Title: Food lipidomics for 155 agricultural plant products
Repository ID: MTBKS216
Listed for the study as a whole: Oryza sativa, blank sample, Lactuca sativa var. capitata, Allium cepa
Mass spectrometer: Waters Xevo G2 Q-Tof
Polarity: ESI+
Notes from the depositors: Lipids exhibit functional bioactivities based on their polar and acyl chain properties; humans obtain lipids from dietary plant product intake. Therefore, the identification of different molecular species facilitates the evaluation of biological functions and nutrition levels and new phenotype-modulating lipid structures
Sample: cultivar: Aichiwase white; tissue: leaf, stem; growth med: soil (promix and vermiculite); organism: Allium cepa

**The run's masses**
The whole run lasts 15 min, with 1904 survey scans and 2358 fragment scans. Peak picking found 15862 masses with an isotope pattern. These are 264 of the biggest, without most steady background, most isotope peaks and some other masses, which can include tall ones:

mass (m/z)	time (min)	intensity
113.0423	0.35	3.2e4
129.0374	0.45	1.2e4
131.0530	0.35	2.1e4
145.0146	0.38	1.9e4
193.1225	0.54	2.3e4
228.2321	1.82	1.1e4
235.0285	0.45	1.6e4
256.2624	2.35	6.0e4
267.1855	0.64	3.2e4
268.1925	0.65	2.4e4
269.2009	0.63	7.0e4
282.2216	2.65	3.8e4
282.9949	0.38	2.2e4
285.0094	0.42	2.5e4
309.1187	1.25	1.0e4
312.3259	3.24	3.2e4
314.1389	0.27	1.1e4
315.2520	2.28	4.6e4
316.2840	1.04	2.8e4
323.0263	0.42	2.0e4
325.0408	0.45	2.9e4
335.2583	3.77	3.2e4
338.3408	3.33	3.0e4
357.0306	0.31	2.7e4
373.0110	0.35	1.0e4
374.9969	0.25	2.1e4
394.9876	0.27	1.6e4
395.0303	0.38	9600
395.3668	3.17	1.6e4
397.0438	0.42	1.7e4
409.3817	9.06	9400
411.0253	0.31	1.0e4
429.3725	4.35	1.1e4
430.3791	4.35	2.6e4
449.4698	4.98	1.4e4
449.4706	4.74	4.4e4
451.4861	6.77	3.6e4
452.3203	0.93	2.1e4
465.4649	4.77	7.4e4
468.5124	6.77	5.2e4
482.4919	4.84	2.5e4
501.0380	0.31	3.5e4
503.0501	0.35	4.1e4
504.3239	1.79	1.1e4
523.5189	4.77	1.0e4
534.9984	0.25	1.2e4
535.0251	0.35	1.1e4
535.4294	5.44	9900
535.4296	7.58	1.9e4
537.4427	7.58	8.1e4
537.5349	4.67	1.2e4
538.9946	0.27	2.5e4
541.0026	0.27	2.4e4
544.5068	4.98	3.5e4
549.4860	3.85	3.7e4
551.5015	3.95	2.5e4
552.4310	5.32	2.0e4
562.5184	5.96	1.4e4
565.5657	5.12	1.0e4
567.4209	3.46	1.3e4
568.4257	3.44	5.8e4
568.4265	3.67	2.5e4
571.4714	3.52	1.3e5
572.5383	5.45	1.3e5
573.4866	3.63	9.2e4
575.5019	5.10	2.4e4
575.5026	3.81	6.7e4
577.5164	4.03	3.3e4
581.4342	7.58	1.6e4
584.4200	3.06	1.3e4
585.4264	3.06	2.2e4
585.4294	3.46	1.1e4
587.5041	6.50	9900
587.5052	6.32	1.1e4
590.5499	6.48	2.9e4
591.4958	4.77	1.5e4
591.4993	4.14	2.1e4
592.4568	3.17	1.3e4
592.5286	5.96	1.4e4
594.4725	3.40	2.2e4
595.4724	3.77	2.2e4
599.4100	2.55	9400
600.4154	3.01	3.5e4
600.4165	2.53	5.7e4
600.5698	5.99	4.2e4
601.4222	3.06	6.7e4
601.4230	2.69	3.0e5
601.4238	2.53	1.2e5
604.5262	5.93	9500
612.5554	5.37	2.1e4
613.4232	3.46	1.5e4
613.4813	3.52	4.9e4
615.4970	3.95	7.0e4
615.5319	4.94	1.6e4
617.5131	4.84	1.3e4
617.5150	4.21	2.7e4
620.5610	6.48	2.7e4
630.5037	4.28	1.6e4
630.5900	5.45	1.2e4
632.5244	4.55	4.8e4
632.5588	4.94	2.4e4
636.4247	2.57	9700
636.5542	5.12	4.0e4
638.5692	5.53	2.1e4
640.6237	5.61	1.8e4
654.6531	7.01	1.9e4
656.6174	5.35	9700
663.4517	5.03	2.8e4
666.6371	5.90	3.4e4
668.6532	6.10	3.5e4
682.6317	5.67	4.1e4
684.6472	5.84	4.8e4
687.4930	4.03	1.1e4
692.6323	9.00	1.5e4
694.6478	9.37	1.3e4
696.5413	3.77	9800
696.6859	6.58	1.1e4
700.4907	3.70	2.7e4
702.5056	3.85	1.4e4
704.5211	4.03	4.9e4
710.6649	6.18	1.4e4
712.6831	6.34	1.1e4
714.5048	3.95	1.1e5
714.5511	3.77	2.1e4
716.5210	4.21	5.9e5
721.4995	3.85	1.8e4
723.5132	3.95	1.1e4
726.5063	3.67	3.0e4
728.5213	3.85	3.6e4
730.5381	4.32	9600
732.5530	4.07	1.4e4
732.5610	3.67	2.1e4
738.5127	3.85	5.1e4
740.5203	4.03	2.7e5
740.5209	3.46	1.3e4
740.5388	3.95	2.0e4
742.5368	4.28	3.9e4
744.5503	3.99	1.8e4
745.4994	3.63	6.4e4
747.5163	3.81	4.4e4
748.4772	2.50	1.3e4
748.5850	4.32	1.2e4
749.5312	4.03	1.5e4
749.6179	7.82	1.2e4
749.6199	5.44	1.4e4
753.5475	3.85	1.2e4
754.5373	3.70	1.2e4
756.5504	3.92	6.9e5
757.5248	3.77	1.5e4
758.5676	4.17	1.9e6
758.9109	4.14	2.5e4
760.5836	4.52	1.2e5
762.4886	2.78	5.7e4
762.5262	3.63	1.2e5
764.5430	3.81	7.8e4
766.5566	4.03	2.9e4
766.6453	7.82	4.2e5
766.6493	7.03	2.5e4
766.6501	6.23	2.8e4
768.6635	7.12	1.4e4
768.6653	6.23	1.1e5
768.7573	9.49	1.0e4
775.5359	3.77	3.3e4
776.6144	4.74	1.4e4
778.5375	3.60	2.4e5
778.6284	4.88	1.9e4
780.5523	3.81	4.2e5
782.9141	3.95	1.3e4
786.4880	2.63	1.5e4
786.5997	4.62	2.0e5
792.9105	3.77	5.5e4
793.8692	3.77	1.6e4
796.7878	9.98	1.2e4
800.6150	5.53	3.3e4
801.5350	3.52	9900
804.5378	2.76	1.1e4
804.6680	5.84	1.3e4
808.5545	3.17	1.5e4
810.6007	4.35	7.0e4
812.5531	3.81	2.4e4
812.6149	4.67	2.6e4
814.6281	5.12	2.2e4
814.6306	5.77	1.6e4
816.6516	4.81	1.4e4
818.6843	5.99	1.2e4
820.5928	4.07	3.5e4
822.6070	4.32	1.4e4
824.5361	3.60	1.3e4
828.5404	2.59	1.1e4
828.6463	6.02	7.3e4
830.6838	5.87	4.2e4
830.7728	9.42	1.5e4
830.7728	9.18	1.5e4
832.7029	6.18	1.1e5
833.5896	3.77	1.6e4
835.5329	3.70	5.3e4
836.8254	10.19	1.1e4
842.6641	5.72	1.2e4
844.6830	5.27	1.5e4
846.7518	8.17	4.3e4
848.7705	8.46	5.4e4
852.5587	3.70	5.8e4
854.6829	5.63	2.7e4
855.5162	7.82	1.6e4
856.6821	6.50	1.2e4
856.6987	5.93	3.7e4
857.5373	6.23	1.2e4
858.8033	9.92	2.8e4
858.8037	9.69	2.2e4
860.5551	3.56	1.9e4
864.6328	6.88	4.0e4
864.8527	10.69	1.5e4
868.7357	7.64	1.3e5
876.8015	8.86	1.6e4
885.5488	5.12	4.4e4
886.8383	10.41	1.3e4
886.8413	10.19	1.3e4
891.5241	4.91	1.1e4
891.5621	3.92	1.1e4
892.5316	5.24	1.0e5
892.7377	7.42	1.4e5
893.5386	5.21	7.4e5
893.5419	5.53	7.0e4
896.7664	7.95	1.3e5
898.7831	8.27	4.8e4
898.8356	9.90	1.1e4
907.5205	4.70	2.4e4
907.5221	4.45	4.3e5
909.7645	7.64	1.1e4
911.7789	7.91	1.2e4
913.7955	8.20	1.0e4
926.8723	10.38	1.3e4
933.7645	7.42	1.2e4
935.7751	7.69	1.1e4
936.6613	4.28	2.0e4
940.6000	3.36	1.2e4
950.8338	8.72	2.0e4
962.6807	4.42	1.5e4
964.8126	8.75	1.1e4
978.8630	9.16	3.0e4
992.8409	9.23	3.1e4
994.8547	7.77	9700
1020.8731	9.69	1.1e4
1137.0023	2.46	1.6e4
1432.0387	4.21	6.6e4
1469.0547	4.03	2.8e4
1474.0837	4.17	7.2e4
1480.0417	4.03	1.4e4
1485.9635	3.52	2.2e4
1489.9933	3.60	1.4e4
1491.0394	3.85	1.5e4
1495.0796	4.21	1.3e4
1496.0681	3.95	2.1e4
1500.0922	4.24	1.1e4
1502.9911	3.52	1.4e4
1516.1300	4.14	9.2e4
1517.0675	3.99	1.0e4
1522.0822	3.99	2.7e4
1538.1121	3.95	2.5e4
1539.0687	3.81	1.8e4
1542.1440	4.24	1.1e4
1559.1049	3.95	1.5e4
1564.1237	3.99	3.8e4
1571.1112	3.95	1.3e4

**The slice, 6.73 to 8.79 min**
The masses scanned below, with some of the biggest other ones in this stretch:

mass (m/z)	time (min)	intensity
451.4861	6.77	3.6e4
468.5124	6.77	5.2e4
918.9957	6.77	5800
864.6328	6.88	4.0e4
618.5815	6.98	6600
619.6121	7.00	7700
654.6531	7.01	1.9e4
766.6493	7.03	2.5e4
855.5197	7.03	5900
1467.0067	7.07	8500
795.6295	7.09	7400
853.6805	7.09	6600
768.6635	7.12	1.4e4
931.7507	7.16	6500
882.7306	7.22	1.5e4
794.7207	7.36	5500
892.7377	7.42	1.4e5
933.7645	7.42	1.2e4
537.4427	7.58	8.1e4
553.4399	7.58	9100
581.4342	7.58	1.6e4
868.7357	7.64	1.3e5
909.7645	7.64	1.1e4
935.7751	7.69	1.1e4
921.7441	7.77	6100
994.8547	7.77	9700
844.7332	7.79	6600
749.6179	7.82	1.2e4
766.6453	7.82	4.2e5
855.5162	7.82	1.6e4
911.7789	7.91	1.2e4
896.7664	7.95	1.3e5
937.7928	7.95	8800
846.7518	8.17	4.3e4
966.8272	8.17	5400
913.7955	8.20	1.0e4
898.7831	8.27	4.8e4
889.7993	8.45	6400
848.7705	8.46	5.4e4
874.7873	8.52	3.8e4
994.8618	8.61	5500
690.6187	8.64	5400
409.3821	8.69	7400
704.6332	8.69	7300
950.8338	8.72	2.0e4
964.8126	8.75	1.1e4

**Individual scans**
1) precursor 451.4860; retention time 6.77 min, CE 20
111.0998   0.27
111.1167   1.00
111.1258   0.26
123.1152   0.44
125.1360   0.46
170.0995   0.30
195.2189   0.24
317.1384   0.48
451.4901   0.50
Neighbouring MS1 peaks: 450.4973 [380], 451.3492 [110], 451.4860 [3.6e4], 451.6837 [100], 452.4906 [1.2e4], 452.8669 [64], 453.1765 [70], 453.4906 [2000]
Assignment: Composition C31H63O+; not identified further. This ion alone may not settle the call.

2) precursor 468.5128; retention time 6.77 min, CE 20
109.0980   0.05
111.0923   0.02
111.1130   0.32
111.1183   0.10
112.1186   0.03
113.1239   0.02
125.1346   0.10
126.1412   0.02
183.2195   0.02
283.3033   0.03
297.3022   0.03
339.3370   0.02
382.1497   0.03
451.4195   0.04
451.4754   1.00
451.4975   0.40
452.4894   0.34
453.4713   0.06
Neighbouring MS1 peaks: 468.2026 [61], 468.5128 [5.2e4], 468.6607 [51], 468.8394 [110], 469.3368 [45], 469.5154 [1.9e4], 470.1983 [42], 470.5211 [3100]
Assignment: Comes out with scan 1, and together they fit one molecule, C31H62O, as [M+H]+ there and [M+NH4]+ here. The ion is then C31H66NO+.

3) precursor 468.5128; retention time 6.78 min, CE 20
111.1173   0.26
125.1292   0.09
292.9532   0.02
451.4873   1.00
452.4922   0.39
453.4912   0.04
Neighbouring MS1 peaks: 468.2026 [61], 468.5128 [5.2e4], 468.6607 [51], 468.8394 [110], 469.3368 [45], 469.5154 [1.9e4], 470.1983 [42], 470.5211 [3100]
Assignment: Elutes with scan 1, and the two masses fit one molecule, C31H62O, as [M+H]+ there and [M+NH4]+ here. So this ion is probably C31H66NO+.
Assigned peaks:
111.1173 C8H15+
451.4873 C31H63O+ (loss of NH3)

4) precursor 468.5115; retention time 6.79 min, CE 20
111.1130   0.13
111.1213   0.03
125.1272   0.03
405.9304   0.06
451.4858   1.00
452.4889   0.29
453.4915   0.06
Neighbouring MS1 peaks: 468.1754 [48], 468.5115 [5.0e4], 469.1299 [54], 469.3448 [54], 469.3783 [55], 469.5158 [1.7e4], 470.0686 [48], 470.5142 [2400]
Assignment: Comes out with scan 1, and together they fit one molecule, C31H62O, as [M+H]+ there and [M+NH4]+ here. That would make the ion C31H66NO+.
Assigned peaks:
451.4858 C31H63O+ (loss of NH3)

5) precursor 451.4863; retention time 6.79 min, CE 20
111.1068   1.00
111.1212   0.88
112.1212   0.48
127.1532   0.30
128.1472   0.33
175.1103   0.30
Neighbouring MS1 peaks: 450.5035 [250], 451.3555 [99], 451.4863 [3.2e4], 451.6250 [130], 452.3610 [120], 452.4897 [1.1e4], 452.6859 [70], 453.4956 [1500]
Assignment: Best ion formula, uncertain: C31H63O+. This ion alone may not settle the call. Some main peaks are unassigned, so the spectrum may be mixed.

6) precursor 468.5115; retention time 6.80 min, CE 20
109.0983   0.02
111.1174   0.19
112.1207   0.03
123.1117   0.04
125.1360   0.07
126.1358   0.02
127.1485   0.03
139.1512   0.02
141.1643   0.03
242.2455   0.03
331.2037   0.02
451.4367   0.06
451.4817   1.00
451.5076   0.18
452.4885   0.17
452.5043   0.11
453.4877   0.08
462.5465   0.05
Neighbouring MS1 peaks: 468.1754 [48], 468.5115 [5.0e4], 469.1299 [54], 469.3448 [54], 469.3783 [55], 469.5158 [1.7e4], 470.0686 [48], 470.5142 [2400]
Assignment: Appears at about the same time as scan 1, and the two masses fit one molecule, C31H62O, as [M+H]+ there and [M+NH4]+ here. So this ion is probably C31H66NO+.

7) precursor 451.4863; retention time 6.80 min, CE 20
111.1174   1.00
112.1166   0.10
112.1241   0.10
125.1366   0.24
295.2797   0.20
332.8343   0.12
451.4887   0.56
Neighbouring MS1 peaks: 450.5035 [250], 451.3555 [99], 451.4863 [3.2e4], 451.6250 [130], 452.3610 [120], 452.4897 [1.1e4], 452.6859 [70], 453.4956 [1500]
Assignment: A weak lead: FOH 31:1, C31H62O, [M+H]+. Confidence 0.57.
Assigned peaks:
111.1174 C8H15+
451.4887 precursor

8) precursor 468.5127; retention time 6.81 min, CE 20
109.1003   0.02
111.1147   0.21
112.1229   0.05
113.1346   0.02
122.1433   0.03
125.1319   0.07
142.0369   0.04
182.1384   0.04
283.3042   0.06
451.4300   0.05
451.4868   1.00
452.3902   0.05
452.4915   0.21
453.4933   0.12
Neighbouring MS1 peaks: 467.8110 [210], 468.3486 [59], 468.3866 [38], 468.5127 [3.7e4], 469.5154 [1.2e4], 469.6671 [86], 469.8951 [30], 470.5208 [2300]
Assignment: Comes out with scan 7, and the two masses fit one molecule, C31H62O, as [M+H]+ there and [M+NH4]+ here. The ion is then C31H66NO+.
Assigned peaks:
125.1319 C9H17+
451.4868 C31H63O+ (loss of NH3)
Ranked candidates for C31H65NO [M+H]+:
31-aminohentriacontan-1-ol, NCCCCCCCCCCCCCCCCCCCCCCCCCCCCCCCO, p=0.12
something else, p=0.88

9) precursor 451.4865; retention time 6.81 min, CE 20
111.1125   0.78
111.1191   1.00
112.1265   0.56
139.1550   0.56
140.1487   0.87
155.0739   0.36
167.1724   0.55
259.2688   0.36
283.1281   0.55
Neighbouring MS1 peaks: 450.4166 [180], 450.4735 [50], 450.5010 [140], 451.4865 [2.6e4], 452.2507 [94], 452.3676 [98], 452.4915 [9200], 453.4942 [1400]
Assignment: Best ion formula, uncertain: C31H63O+. This ion alone may not settle the call. Some main peaks are unassigned, so the spectrum may be mixed.

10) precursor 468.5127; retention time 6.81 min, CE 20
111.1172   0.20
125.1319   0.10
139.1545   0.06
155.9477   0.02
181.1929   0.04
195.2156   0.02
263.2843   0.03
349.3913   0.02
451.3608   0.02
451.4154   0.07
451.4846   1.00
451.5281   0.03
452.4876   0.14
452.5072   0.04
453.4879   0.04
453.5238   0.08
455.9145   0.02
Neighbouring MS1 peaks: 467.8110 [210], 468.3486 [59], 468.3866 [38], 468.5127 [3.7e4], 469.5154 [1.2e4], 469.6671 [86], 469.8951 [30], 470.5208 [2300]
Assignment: Comes out with scan 7, and the two masses fit one molecule, C31H62O, as [M+H]+ there and [M+NH4]+ here. So this ion is probably C31H66NO+.
Assigned peaks:
111.1172 C8H15+
125.1319 C9H17+
451.4846 C31H63O+ (loss of NH3)

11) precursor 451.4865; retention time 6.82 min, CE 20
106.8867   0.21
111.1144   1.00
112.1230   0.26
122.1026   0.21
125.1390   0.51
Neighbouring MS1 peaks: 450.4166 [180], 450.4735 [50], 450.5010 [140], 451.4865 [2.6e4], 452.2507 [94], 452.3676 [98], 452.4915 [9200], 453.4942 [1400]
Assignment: Composition C31H63O+; not identified further. This ion alone may not settle the call. Some main peaks are unassigned, so the spectrum may be mixed.

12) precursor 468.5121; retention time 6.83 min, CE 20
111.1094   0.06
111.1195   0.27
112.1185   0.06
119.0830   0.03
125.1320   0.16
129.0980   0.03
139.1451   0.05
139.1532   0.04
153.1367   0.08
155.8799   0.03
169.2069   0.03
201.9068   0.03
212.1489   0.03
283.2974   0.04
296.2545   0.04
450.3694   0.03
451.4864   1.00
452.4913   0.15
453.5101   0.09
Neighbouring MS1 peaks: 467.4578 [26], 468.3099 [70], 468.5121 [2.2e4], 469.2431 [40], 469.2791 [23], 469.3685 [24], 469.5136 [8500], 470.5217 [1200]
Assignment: Comes out with scan 7, and together they fit one molecule, C31H62O, as [M+H]+ there and [M+NH4]+ here. That would make the ion C31H66NO+.
Assigned peaks:
125.1320 C9H17+
451.4864 C31H63O+ (loss of NH3)

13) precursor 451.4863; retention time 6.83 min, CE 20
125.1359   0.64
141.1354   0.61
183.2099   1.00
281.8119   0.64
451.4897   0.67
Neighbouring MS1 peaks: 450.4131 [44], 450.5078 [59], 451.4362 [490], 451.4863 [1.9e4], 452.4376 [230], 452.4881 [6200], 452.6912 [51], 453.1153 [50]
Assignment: Composition C31H63O+; not identified further. This ion alone may not settle the call. Some main peaks are unassigned, so the spectrum may be mixed.

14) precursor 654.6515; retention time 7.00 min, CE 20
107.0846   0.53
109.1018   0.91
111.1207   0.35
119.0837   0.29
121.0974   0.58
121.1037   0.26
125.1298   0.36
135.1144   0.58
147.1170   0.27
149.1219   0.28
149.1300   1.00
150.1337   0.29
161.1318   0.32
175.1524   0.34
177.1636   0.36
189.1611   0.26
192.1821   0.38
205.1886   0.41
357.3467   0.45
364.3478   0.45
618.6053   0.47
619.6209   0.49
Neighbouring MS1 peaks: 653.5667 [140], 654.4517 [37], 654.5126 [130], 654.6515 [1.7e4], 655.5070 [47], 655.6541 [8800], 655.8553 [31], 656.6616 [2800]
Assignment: Low-mass fragments fit 147.1170 C11H15+, 109.1018 C8H13+.

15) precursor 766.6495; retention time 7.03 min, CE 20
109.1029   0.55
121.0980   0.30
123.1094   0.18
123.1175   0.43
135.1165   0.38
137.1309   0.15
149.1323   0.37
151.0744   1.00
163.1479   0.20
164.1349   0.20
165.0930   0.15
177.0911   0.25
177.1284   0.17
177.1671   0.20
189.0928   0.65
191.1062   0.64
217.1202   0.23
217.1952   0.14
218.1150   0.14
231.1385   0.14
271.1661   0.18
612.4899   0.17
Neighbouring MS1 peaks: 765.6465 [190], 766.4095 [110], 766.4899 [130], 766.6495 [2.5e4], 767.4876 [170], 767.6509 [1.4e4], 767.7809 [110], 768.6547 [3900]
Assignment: Low-mass fragments fit 163.1479 C12H19+, 149.1323 C11H17+, 123.1175 C9H15+.

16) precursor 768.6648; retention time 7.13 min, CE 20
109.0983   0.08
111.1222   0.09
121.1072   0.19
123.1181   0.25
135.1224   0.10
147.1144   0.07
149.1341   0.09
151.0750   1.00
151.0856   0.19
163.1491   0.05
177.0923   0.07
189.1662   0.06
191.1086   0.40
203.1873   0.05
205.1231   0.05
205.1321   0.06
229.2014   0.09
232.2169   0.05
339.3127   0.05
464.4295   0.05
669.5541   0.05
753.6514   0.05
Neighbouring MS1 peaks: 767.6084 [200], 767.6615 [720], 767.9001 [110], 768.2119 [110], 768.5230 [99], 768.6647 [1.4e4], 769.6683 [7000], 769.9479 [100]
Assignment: Best ion formula, uncertain: C53H86NO2+. Confidence 0.68. Likely class: Prenol lipids.
Assigned peaks:
123.1181 C9H15+
151.0750 C9H11O2+
163.1491 C12H19+
177.0923 C11H13O2+
205.1231 C13H17O2+
Ranked candidates for C53H82O2 [M+NH4]+:
plastoquinol-9, CC(C)=CCCC(C)=CCCC(C)=CCCC(C)=CCCC(C)=CCCC(C)=CCCC(C)=CCCC(C)=CCCC(C)=CCc1cc(O)c(C)c(C)c1O, p=0.19
plastochromanol 8, CC(C)=CCCC(C)=CCCC(C)=CCCC(C)=CCCC(C)=CCCC(C)=CCCC(C)=CCCC(C)=CCCC1(C)CCc2cc(O)c(C)c(C)c2O1, p=0.03
something else, p=0.78

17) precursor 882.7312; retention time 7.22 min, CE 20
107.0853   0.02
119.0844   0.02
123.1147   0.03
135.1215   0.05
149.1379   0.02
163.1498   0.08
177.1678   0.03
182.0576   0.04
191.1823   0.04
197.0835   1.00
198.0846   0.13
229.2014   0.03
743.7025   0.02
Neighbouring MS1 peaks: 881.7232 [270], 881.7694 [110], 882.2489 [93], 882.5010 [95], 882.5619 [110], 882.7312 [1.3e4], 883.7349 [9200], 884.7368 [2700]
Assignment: Best ion formula, uncertain: C59H96NO4+. Confidence 0.79.

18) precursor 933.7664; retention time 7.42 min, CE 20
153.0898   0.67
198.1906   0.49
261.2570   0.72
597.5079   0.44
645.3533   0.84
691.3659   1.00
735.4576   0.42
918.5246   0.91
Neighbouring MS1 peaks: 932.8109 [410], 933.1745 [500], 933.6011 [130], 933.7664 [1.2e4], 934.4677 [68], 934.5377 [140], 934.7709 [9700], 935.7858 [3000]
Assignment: Best ion formula, uncertain: C59H101N2O6+. This ion alone may not settle the call. Some main peaks are unassigned, so the spectrum may be mixed.

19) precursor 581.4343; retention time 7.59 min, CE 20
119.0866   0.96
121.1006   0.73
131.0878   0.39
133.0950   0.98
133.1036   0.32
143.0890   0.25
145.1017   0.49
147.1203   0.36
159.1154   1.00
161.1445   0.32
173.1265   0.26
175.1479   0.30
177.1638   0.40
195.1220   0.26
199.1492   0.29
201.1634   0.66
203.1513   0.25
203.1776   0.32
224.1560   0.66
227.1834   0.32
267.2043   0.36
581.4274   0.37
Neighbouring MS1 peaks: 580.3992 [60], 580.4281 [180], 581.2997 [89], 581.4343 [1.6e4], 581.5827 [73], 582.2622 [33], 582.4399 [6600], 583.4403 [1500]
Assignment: Best ion formula, uncertain: C41H57O2+. Some main peaks are unassigned, so the spectrum may be mixed.

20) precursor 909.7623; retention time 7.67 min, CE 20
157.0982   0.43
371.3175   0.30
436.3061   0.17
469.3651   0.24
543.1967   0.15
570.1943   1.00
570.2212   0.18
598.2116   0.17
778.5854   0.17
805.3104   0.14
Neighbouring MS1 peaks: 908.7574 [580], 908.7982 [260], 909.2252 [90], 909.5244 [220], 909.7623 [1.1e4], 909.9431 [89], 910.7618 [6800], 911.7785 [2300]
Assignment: Composition C57H101N2O6+; not identified further. This ion alone may not settle the call. Some main peaks are unassigned, so the spectrum may be mixed.

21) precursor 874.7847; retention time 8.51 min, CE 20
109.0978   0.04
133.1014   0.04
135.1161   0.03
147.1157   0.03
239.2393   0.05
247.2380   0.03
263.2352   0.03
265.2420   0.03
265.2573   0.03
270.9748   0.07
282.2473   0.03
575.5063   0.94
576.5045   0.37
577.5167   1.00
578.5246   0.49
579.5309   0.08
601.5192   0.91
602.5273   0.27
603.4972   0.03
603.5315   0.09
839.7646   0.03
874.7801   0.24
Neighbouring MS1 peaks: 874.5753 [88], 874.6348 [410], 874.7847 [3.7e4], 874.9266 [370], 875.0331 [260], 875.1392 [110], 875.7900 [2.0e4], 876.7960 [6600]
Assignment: Lipid: TG 52:3 (C55H100O6, [M+NH4]+). Only the total of carbons and double bonds is known.
Assigned peaks:
575.5063 C37H67O4+
577.5167 C37H69O4+
601.5192 C39H69O4+
874.7801 precursor

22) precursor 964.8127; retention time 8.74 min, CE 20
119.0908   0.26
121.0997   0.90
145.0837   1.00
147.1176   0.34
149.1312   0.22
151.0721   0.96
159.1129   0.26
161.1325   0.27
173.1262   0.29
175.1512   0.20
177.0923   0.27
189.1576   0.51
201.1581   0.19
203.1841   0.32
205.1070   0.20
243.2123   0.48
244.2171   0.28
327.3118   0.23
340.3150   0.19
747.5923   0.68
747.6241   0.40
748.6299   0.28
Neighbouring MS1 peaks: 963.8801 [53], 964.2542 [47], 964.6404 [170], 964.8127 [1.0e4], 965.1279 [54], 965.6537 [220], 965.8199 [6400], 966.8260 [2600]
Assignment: Low-mass fragments fit 161.1325 C12H17+, 147.1176 C11H15+.

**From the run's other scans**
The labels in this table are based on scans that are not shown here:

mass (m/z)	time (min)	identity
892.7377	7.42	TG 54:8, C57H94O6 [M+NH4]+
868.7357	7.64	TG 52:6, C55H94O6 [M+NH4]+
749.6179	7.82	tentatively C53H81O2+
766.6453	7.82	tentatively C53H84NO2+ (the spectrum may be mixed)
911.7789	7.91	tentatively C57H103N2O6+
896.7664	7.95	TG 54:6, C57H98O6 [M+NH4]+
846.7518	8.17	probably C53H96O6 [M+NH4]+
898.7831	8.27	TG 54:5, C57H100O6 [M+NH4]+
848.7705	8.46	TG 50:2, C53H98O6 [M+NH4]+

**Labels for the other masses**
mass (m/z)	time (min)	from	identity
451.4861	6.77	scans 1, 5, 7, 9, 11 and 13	tentatively FOH 31:1, C31H62O [M+H]+
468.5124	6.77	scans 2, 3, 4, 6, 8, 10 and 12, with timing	probably [M+NH4]+ of the molecule that gives 451.4861 (tentatively FOH 31:1)
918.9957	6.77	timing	probably [2M+NH4]+ of the molecule that gives 451.4861 (tentatively FOH 31:1)
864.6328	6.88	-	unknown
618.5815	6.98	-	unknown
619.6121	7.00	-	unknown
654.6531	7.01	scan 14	unknown
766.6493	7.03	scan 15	unknown
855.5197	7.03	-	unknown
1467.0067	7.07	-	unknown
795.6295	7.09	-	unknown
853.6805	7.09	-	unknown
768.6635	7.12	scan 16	tentatively C53H86NO2+
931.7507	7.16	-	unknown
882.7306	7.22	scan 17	tentatively C59H96NO4+
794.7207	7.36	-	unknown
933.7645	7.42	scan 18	tentatively C59H101N2O6+ (the spectrum may be mixed)
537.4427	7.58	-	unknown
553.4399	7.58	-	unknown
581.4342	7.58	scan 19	tentatively C41H57O2+ (the spectrum may be mixed)
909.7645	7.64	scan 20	probably C57H101N2O6+ (the spectrum may be mixed)
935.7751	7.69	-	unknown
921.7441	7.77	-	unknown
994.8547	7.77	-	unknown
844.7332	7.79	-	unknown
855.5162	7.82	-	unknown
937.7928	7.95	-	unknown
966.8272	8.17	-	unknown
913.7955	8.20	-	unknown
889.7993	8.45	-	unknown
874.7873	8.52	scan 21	TG 52:3, C55H100O6 [M+NH4]+
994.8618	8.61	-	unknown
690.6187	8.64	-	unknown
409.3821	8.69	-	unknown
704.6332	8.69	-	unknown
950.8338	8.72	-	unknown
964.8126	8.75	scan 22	unknown

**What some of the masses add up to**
- At 6.77 min, 3 masses probably come from one molecule, tentatively FOH 31:1 (C31H62O): 451.4861 [M+H]+, 468.5124 [M+NH4]+ and 918.9957 [2M+NH4]+.